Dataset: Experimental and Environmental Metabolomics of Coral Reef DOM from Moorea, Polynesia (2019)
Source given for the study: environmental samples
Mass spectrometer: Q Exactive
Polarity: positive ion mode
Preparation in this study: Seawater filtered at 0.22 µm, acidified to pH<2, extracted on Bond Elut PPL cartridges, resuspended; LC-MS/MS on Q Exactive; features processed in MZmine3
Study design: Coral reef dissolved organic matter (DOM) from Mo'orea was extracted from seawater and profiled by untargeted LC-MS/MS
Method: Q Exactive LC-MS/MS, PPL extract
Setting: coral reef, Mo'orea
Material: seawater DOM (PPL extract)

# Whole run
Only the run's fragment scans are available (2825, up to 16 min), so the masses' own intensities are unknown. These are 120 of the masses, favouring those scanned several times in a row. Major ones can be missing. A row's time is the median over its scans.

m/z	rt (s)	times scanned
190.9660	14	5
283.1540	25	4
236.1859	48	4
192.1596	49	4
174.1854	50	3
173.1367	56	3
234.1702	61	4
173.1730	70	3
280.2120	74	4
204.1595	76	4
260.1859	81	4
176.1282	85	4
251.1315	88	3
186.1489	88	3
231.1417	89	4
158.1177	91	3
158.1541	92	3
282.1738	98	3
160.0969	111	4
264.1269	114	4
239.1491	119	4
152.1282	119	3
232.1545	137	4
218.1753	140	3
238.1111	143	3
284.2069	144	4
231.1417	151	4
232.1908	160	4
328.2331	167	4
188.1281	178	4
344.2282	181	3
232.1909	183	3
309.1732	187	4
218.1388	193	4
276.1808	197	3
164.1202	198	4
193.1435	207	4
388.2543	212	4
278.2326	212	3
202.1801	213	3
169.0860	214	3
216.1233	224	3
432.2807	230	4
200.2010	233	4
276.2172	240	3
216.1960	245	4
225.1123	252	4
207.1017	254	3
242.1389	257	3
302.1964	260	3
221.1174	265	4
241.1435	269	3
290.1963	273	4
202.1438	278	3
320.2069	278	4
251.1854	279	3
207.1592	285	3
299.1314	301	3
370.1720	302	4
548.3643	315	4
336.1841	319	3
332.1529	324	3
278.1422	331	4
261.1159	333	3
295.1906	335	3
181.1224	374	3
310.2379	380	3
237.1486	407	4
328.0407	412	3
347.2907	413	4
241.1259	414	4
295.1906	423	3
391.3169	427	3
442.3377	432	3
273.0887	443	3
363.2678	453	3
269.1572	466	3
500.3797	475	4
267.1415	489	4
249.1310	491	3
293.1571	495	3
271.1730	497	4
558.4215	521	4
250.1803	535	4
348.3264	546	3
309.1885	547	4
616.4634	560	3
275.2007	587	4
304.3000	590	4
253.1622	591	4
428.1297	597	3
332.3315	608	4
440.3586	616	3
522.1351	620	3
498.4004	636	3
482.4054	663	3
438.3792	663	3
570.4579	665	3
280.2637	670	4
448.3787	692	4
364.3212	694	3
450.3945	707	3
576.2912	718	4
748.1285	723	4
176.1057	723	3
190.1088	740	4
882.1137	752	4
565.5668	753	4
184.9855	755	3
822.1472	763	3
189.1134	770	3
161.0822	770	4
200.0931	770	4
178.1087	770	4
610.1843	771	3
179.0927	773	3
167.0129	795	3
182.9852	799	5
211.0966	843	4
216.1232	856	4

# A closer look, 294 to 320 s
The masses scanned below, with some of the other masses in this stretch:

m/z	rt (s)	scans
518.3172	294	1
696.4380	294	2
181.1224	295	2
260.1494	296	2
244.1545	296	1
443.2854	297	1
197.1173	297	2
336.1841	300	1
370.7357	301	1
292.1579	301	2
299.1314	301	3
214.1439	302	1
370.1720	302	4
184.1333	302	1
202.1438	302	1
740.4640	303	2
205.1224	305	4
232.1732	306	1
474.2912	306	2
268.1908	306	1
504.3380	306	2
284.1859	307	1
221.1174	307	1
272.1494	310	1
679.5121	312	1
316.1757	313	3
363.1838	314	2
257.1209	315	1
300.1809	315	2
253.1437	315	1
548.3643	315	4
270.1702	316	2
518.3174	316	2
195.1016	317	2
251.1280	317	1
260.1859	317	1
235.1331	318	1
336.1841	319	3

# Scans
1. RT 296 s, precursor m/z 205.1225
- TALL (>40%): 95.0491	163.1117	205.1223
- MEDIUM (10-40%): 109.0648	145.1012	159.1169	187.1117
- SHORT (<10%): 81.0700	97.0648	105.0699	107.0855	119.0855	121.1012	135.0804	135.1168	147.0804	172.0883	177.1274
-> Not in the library, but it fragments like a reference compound (C=CCc1cc(OC)c(O)cc1C) offset by +26.0157 = +C2H2. That gives C13H16O2 ([M+H]+). Probably C2H2 more (two carbons and a double bond); the site is not known. The formula is firmer than the structure.
Assigned peaks:
  81.0700 = C6H9+ (loss of C7H8O2)
  95.0491 = C6H7O+ (loss of C7H10O)
  105.0699 = C8H9+ (loss of C5H8O2)
  107.0855 = C8H11+ (loss of C5H6O2)
  109.0648 = C7H9O+ (loss of C6H8O)
  119.0855 = C9H11+ (loss of C4H6O2)
  135.0804 = C9H11O+ (loss of C4H6O)
  135.1168 = C10H15+ (loss of C3H2O2)
  145.1012 = C11H13+ (loss of C2H4O2)
  147.0804 = C10H11O+ (loss of C3H6O)
  159.1169 = C12H15+ (loss of CH2O2)
  163.1117 = C11H15O+ (loss of C2H2O)
  177.1274 = C12H17O+ (loss of CO)
  187.1117 = C13H15O+ (loss of H2O)
  205.1223 = C13H17O2+ precursor

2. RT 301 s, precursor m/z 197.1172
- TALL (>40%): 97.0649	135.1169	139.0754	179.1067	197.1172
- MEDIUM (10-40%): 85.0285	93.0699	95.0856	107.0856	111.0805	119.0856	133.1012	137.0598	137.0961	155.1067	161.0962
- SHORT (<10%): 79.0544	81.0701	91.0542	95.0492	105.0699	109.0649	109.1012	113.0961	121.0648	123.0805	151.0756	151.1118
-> [M+H]+ of C11H16O3. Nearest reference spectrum Loliolide, CC1(C)CC(O)CC2(C)OC(=O)C=C12; the fit is partial, so an isomer is as likely. Compound class: Benzofurans.
Assigned peaks:
  79.0544 = C6H7+ (loss of C5H10O3)
  81.0701 = C6H9+ (loss of C5H8O3)
  91.0542 = C7H7+ (loss of C4H10O3)
  93.0699 = C7H9+ (loss of C4H8O3)
  95.0492 = C6H7O+ (loss of C5H10O2)
  95.0856 = C7H11+ (loss of C4H6O3)
  105.0699 = C8H9+ (loss of C3H8O3)
  107.0856 = C8H11+ (loss of C3H6O3)
  109.0649 = C7H9O+ (loss of C4H8O2)
  109.1012 = C8H13+ (loss of C3H4O3)
  119.0856 = C9H11+ (loss of C2H6O3)
  121.0648 = C8H9O+ (loss of C3H8O2)
  133.1012 = C10H13+ (loss of CH2O2 + H2O)
  135.1169 = C10H15+ (loss of CH2O3)
  137.0598 = C8H9O2+ (loss of C3H8O)
  137.0961 = C9H13O+ (loss of C2H4O2)
  151.0756 = C9H11O2+ (loss of C2H6O)
  151.1118 = C10H15O+ (loss of CH2O2)
  161.0962 = C11H13O+ (loss of 2 H2O)
  179.1067 = C11H15O2+ (loss of H2O)
  197.1172 = C11H17O3+ precursor

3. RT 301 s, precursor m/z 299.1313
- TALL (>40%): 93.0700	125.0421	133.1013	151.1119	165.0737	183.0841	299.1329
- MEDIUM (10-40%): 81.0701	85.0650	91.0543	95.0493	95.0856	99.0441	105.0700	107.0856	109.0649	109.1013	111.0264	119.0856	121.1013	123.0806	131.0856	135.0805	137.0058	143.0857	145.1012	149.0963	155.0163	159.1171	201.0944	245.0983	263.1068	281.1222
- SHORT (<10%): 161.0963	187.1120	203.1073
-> Composition C15H23O4S+; not identified further.
Assigned peaks:
  81.0701 = C6H9+
  85.0650 = C5H9O+
  91.0543 = C7H7+
  93.0700 = C7H9+
  95.0493 = C6H7O+
  95.0856 = C7H11+
  99.0441 = C5H7O2+
  105.0700 = C8H9+ (loss of C7H14O4S)
  107.0856 = C8H11+ (loss of C7H12O4S)
  109.0649 = C7H9O+ (loss of C8H14O3S)
  109.1013 = C8H13+ (loss of C7H10O4S)
  111.0264 = C6H7S+ (loss of C9H16O4)
  119.0856 = C9H11+ (loss of C6H12O4S)
  125.0421 = C7H9S+ (loss of C8H14O4)
  131.0856 = C10H11+ (loss of C5H12O4S)
  133.1013 = C10H13+ (loss of C5H10O4S)
  135.0805 = C9H11O+ (loss of C6H12O3S)
  137.0058 = C7H5OS+ (loss of C8H18O3)
  143.0857 = C11H11+
  145.1012 = C11H13+ (loss of C4H10O4S)
  149.0963 = C10H13O+ (loss of C5H10O3S)
  151.1119 = C10H15O+ (loss of C5H8O3S)
  155.0163 = C7H7O2S+ (loss of C8H16O2)
  159.1171 = C12H15+ (loss of C3H8O4S)
  161.0963 = C11H13O+ (loss of C4H10O3S)
  165.0737 = C10H13S+ (loss of C5H10O4)
  183.0841 = C10H15OS+ (loss of C5H8O3)
  187.1120 = C13H15O+
  201.0944 = C10H17O2S+ (loss of C5H6O2)
  203.1073 = C13H15O2+
  299.1329 = C15H23O4S+ precursor

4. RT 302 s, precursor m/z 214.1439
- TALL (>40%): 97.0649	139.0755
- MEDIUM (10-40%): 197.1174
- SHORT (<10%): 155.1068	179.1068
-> Comes out with scan 2, and the two masses fit one molecule, C11H16O3, as [M+H]+ there and [M+NH4]+ here. So this ion is probably C11H20NO3+.
Assigned peaks:
  97.0649 = C6H9O+ (loss of C5H11NO2)
  139.0755 = C8H11O2+ (loss of C3H9NO)
  179.1068 = C11H15O2+ (loss of H2O + NH3)
  197.1174 = C11H17O3+ (loss of NH3)

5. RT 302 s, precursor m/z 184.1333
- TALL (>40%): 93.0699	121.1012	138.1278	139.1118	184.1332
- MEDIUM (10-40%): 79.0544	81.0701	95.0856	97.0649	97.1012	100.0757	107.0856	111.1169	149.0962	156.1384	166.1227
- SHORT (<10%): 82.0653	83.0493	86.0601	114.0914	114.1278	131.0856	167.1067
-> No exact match. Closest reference: Sebacic acid, O=C(O)CCCCCCCCC(=O)O ([M+H-H2O]+ 185.1172), shifted by -0.9840 (+HN -O). Ion formula C10H18NO2+. Treat the relationship as a lead only.
Assigned peaks:
  79.0544 = C6H7+ (loss of C4H11NO2)
  81.0701 = C6H9+ (loss of C4H9NO2)
  82.0653 = C5H8N+ (loss of C5H10O2)
  83.0493 = C5H7O+ (loss of C5H11NO)
  93.0699 = C7H9+ (loss of C3H9NO2)
  95.0856 = C7H11+ (loss of C3H7NO2)
  97.0649 = C6H9O+ (loss of C4H9NO)
  97.1012 = C7H13+ (loss of C3H5NO2)
  107.0856 = C8H11+ (loss of C2H7NO2)
  111.1169 = C8H15+ (loss of C2H3NO2)
  131.0856 = C10H11+ (loss of 2 H2O + NH3)
  138.1278 = C9H16N+ (loss of CH2O2)
  139.1118 = C9H15O+ (loss of CH3NO)
  149.0962 = C10H13O+ (loss of H2O + NH3)
  156.1384 = C9H18NO+ (loss of CO)
  166.1227 = C10H16NO+ (loss of H2O)
  167.1067 = C10H15O2+ (loss of NH3)
  184.1332 = C10H18NO2+ precursor

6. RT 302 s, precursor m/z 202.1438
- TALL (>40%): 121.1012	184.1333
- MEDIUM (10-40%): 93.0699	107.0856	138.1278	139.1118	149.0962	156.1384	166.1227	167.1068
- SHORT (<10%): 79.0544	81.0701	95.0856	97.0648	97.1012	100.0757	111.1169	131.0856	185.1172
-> Tentatively 10-amino-10-oxodecanoic acid, NC(=O)CCCCCCCCC(=O)O (C10H19NO3, [M+H]+).
Assigned peaks:
  79.0544 = C6H7+
  81.0701 = C6H9+ (loss of C4H11NO3)
  93.0699 = C7H9+
  95.0856 = C7H11+ (loss of C3H9NO3)
  97.0648 = C6H9O+ (loss of C4H11NO2)
  97.1012 = C7H13+ (loss of C3H7NO3)
  107.0856 = C8H11+
  111.1169 = C8H15+ (loss of C2H5NO3)
  131.0856 = C10H11+
  138.1278 = C9H16N+ (loss of CH2O2 + H2O)
  139.1118 = C9H15O+ (loss of CH5NO2)
  149.0962 = C10H13O+ (loss of 2 H2O + NH3)
  156.1384 = C9H18NO+ (loss of CH2O2)
  166.1227 = C10H16NO+ (loss of 2 H2O)
  167.1068 = C10H15O2+ (loss of H2O + NH3)
  184.1333 = C10H18NO2+ (loss of H2O)
  185.1172 = C10H17O3+ (loss of NH3)
Candidates for C10H19NO3 [M+H]+, with the chance of each:
  10-amino-10-oxodecanoic acid, NC(=O)CCCCCCCCC(=O)O, p=0.62
  8-amino-3,6-dimethyl-8-oxooctanoic acid, CC(CCC(C)CC(=O)O)CC(N)=O, p=0.08
  other, p=0.30

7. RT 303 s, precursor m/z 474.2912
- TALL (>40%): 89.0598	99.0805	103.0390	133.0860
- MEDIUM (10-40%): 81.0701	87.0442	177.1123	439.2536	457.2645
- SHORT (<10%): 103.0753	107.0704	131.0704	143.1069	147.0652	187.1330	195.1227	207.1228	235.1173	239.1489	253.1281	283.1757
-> Ion C20H44NO11+, likely [M+NH4]+ of C20H40O11; structure open.
Assigned peaks:
  81.0701 = C6H9+
  87.0442 = C4H7O2+
  89.0598 = C4H9O2+
  99.0805 = C6H11O+
  103.0390 = C4H7O3+
  107.0704 = C4H11O3+
  131.0704 = C6H11O3+
  133.0860 = C6H13O3+
  143.1069 = C8H15O2+
  147.0652 = C6H11O4+
  177.1123 = C8H17O4+
  187.1330 = C10H19O3+
  195.1227 = C8H19O5+
  235.1173 = C10H19O6+
  239.1489 = C10H23O6+
  439.2536 = C20H39O10+ (loss of H2O + NH3)
  457.2645 = C20H41O11+ (loss of NH3)

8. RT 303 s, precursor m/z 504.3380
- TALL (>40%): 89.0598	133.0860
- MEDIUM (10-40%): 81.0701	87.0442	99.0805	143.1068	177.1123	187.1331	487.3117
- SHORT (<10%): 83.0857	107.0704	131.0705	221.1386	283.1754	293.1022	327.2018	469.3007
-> Ion C22H50NO11+, likely [M+NH4]+ of C22H46O11; structure open. Likely class: Organooxygen compounds.
Assigned peaks:
  81.0701 = C6H9+
  87.0442 = C4H7O2+
  89.0598 = C4H9O2+
  99.0805 = C6H11O+
  133.0860 = C6H13O3+
  143.1068 = C8H15O2+
  177.1123 = C8H17O4+
  187.1331 = C10H19O3+
  283.1754 = C12H27O7+
  327.2018 = C14H31O8+ (loss of C8H19NO3)
  487.3117 = C22H47O11+ (loss of NH3)

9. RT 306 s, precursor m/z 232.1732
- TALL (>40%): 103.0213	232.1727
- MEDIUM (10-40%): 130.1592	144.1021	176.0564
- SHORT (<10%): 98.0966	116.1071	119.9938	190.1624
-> Ion C12H26NOS+, likely [M+H]+ of C12H25NOS; structure open.
Assigned peaks:
  98.0966 = C6H12N+ (loss of C6H14OS)
  103.0213 = C4H7OS+ (loss of C8H19N)
  130.1592 = C8H20N+ (loss of C4H6OS)
  190.1624 = C10H24NS+ (loss of C2H2O)
  232.1727 = C12H26NOS+ precursor

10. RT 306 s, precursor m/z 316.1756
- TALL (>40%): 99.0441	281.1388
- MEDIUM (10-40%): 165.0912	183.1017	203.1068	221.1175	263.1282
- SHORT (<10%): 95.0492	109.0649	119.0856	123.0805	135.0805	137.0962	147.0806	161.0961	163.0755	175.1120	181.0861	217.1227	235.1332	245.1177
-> Composition C15H26NO6+; not identified further.
Assigned peaks:
  99.0441 = C5H7O2+
  109.0649 = C7H9O+
  135.0805 = C9H11O+ (loss of C6H15NO5)
  163.0755 = C10H11O2+
  165.0912 = C10H13O2+ (loss of C5H13NO4)
  183.1017 = C10H15O3+ (loss of C5H11NO3)
  203.1068 = C13H15O2+
  217.1227 = C14H17O2+
  221.1175 = C13H17O3+
  235.1332 = C14H19O3+
  245.1177 = C15H17O3+
  263.1282 = C15H19O4+ (loss of 2 H2O + NH3)
  281.1388 = C15H21O5+ (loss of H2O + NH3)

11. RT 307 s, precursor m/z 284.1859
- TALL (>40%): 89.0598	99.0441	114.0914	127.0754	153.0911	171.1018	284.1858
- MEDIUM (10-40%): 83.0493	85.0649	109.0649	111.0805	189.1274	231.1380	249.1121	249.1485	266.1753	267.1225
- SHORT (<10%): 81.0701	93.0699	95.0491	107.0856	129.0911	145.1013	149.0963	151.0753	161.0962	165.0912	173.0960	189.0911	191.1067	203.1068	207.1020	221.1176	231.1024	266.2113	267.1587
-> Composition C15H26NO4+; not identified further.
Assigned peaks:
  81.0701 = C6H9+
  83.0493 = C5H7O+
  85.0649 = C5H9O+ (loss of C10H17NO3)
  93.0699 = C7H9+ (loss of C8H17NO4)
  95.0491 = C6H7O+ (loss of C9H19NO3)
  99.0441 = C5H7O2+ (loss of C10H19NO2)
  107.0856 = C8H11+ (loss of C7H15NO4)
  109.0649 = C7H9O+ (loss of C8H17NO3)
  111.0805 = C7H11O+ (loss of C8H15NO3)
  127.0754 = C7H11O2+ (loss of C8H15NO2)
  129.0911 = C7H13O2+ (loss of C8H13NO2)
  145.1013 = C11H13+
  149.0963 = C10H13O+ (loss of C5H13NO3)
  151.0753 = C9H11O2+ (loss of C6H15NO2)
  153.0911 = C9H13O2+ (loss of C6H13NO2)
  165.0912 = C10H13O2+ (loss of C5H13NO2)
  171.1018 = C9H15O3+ (loss of C6H11NO)
  173.0960 = C12H13O+
  189.0911 = C12H13O2+
  189.1274 = C13H17O+
  191.1067 = C12H15O2+
  203.1068 = C13H15O2+
  207.1020 = C12H15O3+
  221.1176 = C13H17O3+
  231.1380 = C15H19O2+ (loss of 2 H2O + NH3)
  249.1485 = C15H21O3+ (loss of H2O + NH3)
  266.1753 = C15H24NO3+ (loss of H2O)
  267.1587 = C15H23O4+ (loss of NH3)
  284.1858 = C15H26NO4+ precursor

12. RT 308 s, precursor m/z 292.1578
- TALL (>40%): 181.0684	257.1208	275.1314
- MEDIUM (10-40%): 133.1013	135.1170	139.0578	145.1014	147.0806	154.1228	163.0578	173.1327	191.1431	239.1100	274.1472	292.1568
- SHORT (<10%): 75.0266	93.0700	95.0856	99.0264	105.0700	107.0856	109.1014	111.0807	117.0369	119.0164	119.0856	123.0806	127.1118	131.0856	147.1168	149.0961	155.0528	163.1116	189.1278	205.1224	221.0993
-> Ion C13H26NO4S+, likely [M+NH4]+ of C13H22O4S; structure open.
Assigned peaks:
  75.0266 = C3H7S+
  93.0700 = C7H9+
  95.0856 = C7H11+ (loss of C6H15NO4S)
  99.0264 = C5H7S+ (loss of C8H19NO4)
  105.0700 = C8H9+
  107.0856 = C8H11+
  109.1014 = C8H13+ (loss of C5H13NO4S)
  111.0807 = C7H11O+ (loss of C6H15NO3S)
  117.0369 = C5H9OS+ (loss of C8H17NO3)
  119.0164 = C4H7O2S+ (loss of C9H19NO2)
  119.0856 = C9H11+
  127.1118 = C8H15O+ (loss of C5H11NO3S)
  131.0856 = C10H11+
  133.1013 = C10H13+
  135.1170 = C10H15+
  139.0578 = C8H11S+
  145.1014 = C11H13+
  147.0806 = C10H11O+
  147.1168 = C11H15+
  149.0961 = C10H13O+
  154.1228 = C9H16NO+ (loss of C4H10O3S)
  155.0528 = C8H11OS+
  163.0578 = C10H11S+
  163.1116 = C11H15O+
  181.0684 = C10H13OS+
  189.1278 = C13H17O+
  191.1431 = C13H19O+
  205.1224 = C13H17O2+
  221.0993 = C13H17OS+
  239.1100 = C13H19O2S+ (loss of 2 H2O + NH3)
  257.1208 = C13H21O3S+ (loss of H2O + NH3)
  274.1472 = C13H24NO3S+ (loss of H2O)
  275.1314 = C13H23O4S+ (loss of NH3)
  292.1568 = C13H26NO4S+ precursor

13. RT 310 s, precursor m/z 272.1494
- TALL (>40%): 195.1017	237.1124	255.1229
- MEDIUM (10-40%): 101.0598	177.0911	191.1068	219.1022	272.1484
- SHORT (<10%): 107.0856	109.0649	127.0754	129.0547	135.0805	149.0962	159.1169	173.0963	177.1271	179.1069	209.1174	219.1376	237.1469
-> Ion C13H22NO5+, likely [M+NH4]+ of C13H18O5; structure open.
Assigned peaks:
  101.0598 = C5H9O2+ (loss of C8H13NO3)
  127.0754 = C7H11O2+ (loss of C6H11NO3)
  129.0547 = C6H9O3+ (loss of C7H13NO2)
  149.0962 = C10H13O+ (loss of C3H9NO4)
  177.0911 = C11H13O2+
  191.1068 = C12H15O2+
  195.1017 = C11H15O3+ (loss of C2H7NO2)
  209.1174 = C12H17O3+ (loss of CH5NO2)
  219.1022 = C13H15O3+ (loss of 2 H2O + NH3)
  237.1124 = C13H17O4+ (loss of H2O + NH3)
  255.1229 = C13H19O5+ (loss of NH3)
  272.1484 = C13H22NO5+ precursor

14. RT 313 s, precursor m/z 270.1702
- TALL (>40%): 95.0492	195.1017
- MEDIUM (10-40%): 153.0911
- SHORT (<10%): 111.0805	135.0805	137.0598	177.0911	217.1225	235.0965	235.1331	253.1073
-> Composition C14H24NO4+; not identified further.
Assigned peaks:
  95.0492 = C6H7O+ (loss of C8H17NO3)
  111.0805 = C7H11O+ (loss of C7H13NO3)
  135.0805 = C9H11O+ (loss of C5H13NO3)
  137.0598 = C8H9O2+ (loss of C6H15NO2)
  153.0911 = C9H13O2+ (loss of C5H11NO2)
  195.1017 = C11H15O3+ (loss of C3H9NO)
  235.1331 = C14H19O3+ (loss of H2O + NH3)

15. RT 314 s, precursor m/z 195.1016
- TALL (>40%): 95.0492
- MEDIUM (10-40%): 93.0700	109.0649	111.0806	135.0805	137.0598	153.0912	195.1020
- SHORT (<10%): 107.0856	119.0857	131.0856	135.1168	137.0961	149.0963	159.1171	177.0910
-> Composition C11H15O3+; not identified further.
Assigned peaks:
  93.0700 = C7H9+ (loss of C4H6O3)
  95.0492 = C6H7O+ (loss of C5H8O2)
  107.0856 = C8H11+ (loss of C3H4O3)
  109.0649 = C7H9O+ (loss of C4H6O2)
  111.0806 = C7H11O+ (loss of C4H4O2)
  135.0805 = C9H11O+ (loss of C2H4O2)
  137.0598 = C8H9O2+ (loss of C3H6O)
  149.0963 = C10H13O+ (loss of CH2O2)
  153.0912 = C9H13O2+ (loss of C2H2O)
  177.0910 = C11H13O2+ (loss of H2O)
  195.1020 = C11H15O3+ precursor

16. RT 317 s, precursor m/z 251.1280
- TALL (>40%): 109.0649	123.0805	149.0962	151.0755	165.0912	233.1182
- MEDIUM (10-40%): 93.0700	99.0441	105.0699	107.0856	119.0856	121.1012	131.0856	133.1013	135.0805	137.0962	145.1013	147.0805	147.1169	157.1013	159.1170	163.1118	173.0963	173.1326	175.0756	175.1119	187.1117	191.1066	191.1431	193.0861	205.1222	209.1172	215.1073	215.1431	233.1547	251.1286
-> Composition C14H19O4+; not identified further.
Assigned peaks:
  93.0700 = C7H9+ (loss of C7H10O4)
  99.0441 = C5H7O2+ (loss of C9H12O2)
  105.0699 = C8H9+ (loss of C6H10O4)
  107.0856 = C8H11+ (loss of C6H8O4)
  109.0649 = C7H9O+ (loss of C7H10O3)
  119.0856 = C9H11+ (loss of C5H8O4)
  131.0856 = C10H11+ (loss of C4H8O4)
  133.1013 = C10H13+ (loss of C4H6O4)
  135.0805 = C9H11O+ (loss of C5H8O3)
  137.0962 = C9H13O+ (loss of C5H6O3)
  145.1013 = C11H13+ (loss of C3H6O4)
  147.0805 = C10H11O+ (loss of C4H8O3)
  147.1169 = C11H15+ (loss of C3H4O4)
  149.0962 = C10H13O+ (loss of C4H6O3)
  151.0755 = C9H11O2+ (loss of C5H8O2)
  157.1013 = C12H13+ (loss of C2H6O4)
  159.1170 = C12H15+ (loss of C2H4O4)
  163.1118 = C11H15O+ (loss of C3H4O3)
  165.0912 = C10H13O2+ (loss of C4H6O2)
  173.0963 = C12H13O+ (loss of C2H6O3)
  173.1326 = C13H17+ (loss of CH2O4)
  175.0756 = C11H11O2+ (loss of C3H8O2)
  175.1119 = C12H15O+ (loss of C2H4O3)
  187.1117 = C13H15O+ (loss of CH2O2 + H2O)
  191.1066 = C12H15O2+ (loss of C2H4O2)
  193.0861 = C11H13O3+ (loss of C3H6O)
  205.1222 = C13H17O2+ (loss of CH2O2)
  209.1172 = C12H17O3+ (loss of C2H2O)
  215.1073 = C14H15O2+ (loss of 2 H2O)
  233.1182 = C14H17O3+ (loss of H2O)
  251.1286 = C14H19O4+ precursor

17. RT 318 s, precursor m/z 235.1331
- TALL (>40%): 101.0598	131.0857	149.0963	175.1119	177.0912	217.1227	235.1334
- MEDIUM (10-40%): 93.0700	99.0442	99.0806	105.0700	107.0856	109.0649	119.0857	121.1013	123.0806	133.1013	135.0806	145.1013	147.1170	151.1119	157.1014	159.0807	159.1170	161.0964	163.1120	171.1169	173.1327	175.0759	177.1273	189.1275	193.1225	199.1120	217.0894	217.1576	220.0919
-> Composition C14H19O3+; not identified further.
Assigned peaks:
  93.0700 = C7H9+ (loss of C7H10O3)
  99.0442 = C5H7O2+ (loss of C9H12O)
  99.0806 = C6H11O+ (loss of C8H8O2)
  101.0598 = C5H9O2+ (loss of C9H10O)
  105.0700 = C8H9+ (loss of C6H10O3)
  107.0856 = C8H11+ (loss of C6H8O3)
  109.0649 = C7H9O+ (loss of C7H10O2)
  119.0857 = C9H11+ (loss of C5H8O3)
  131.0857 = C10H11+ (loss of C4H8O3)
  133.1013 = C10H13+ (loss of C4H6O3)
  135.0806 = C9H11O+ (loss of C5H8O2)
  145.1013 = C11H13+ (loss of C3H6O3)
  147.1170 = C11H15+ (loss of C3H4O3)
  149.0963 = C10H13O+ (loss of C4H6O2)
  151.1119 = C10H15O+ (loss of C4H4O2)
  157.1014 = C12H13+ (loss of C2H6O3)
  159.0807 = C11H11O+ (loss of C3H8O2)
  159.1170 = C12H15+ (loss of C2H4O3)
  161.0964 = C11H13O+ (loss of C3H6O2)
  163.1120 = C11H15O+ (loss of C3H4O2)
  171.1169 = C13H15+ (loss of CH2O2 + H2O)
  173.1327 = C13H17+ (loss of CH2O3)
  175.0759 = C11H11O2+ (loss of C3H8O)
  175.1119 = C12H15O+ (loss of C2H4O2)
  177.0912 = C11H13O2+ (loss of C3H6O)
  177.1273 = C12H17O+ (loss of C2H2O2)
  189.1275 = C13H17O+ (loss of CH2O2)
  193.1225 = C12H17O2+ (loss of C2H2O)
  199.1120 = C14H15O+ (loss of 2 H2O)
  217.1227 = C14H17O2+ (loss of H2O)
  235.1334 = C14H19O3+ precursor

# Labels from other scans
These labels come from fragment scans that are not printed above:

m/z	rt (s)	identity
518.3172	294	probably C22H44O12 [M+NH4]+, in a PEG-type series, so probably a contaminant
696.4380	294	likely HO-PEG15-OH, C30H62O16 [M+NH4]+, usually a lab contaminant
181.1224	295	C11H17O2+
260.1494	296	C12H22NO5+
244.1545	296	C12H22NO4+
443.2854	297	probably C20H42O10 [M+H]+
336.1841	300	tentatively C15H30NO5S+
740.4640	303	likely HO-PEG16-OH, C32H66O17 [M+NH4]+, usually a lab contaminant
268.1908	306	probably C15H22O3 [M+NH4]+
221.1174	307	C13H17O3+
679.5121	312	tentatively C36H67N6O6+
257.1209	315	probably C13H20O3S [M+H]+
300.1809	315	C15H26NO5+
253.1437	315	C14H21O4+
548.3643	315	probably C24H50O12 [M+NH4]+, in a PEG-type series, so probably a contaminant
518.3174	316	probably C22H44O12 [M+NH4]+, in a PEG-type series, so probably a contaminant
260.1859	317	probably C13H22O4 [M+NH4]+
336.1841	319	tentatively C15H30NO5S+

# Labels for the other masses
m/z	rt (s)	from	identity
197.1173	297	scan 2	tentatively Loliolide or an isomer, C11H16O3 [M+H]+
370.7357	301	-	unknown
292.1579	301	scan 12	probably C13H22O4S [M+NH4]+
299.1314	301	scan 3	C15H23O4S+
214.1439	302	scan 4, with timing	probably [M+NH4]+ of the molecule that gives 197.1173 (tentatively Loliolide or an isomer)
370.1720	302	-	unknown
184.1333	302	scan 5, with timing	probably [M+H-H2O]+ of the molecule that gives 202.1438 (tentatively 10-amino-10-oxodecanoic acid)
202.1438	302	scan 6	tentatively 10-amino-10-oxodecanoic acid, C10H19NO3 [M+H]+
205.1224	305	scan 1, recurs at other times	probably C13H16O2 [M+H]+ (perhaps background, or a peak's tail)
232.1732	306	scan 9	probably C12H25NOS [M+H]+
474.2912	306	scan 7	probably C20H40O11 [M+NH4]+, in a PEG-type series, so probably a contaminant
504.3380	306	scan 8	probably C22H46O11 [M+NH4]+, in a PEG-type series, so probably a contaminant
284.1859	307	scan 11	C15H26NO4+
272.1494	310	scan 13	probably C13H18O5 [M+NH4]+
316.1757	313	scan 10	C15H26NO6+
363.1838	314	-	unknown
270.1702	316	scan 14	C14H24NO4+
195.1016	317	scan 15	C11H15O3+
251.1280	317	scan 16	C14H19O4+
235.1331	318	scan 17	C14H19O3+

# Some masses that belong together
- At 297 s, 2 masses probably come from one molecule, tentatively Loliolide or an isomer (C11H16O3): 197.1173 [M+H]+ and 214.1439 [M+NH4]+.
- At 302 s, 2 masses probably come from one molecule, tentatively 10-amino-10-oxodecanoic acid (C10H19NO3): 202.1438 [M+H]+ and 184.1333 [M+H-H2O]+.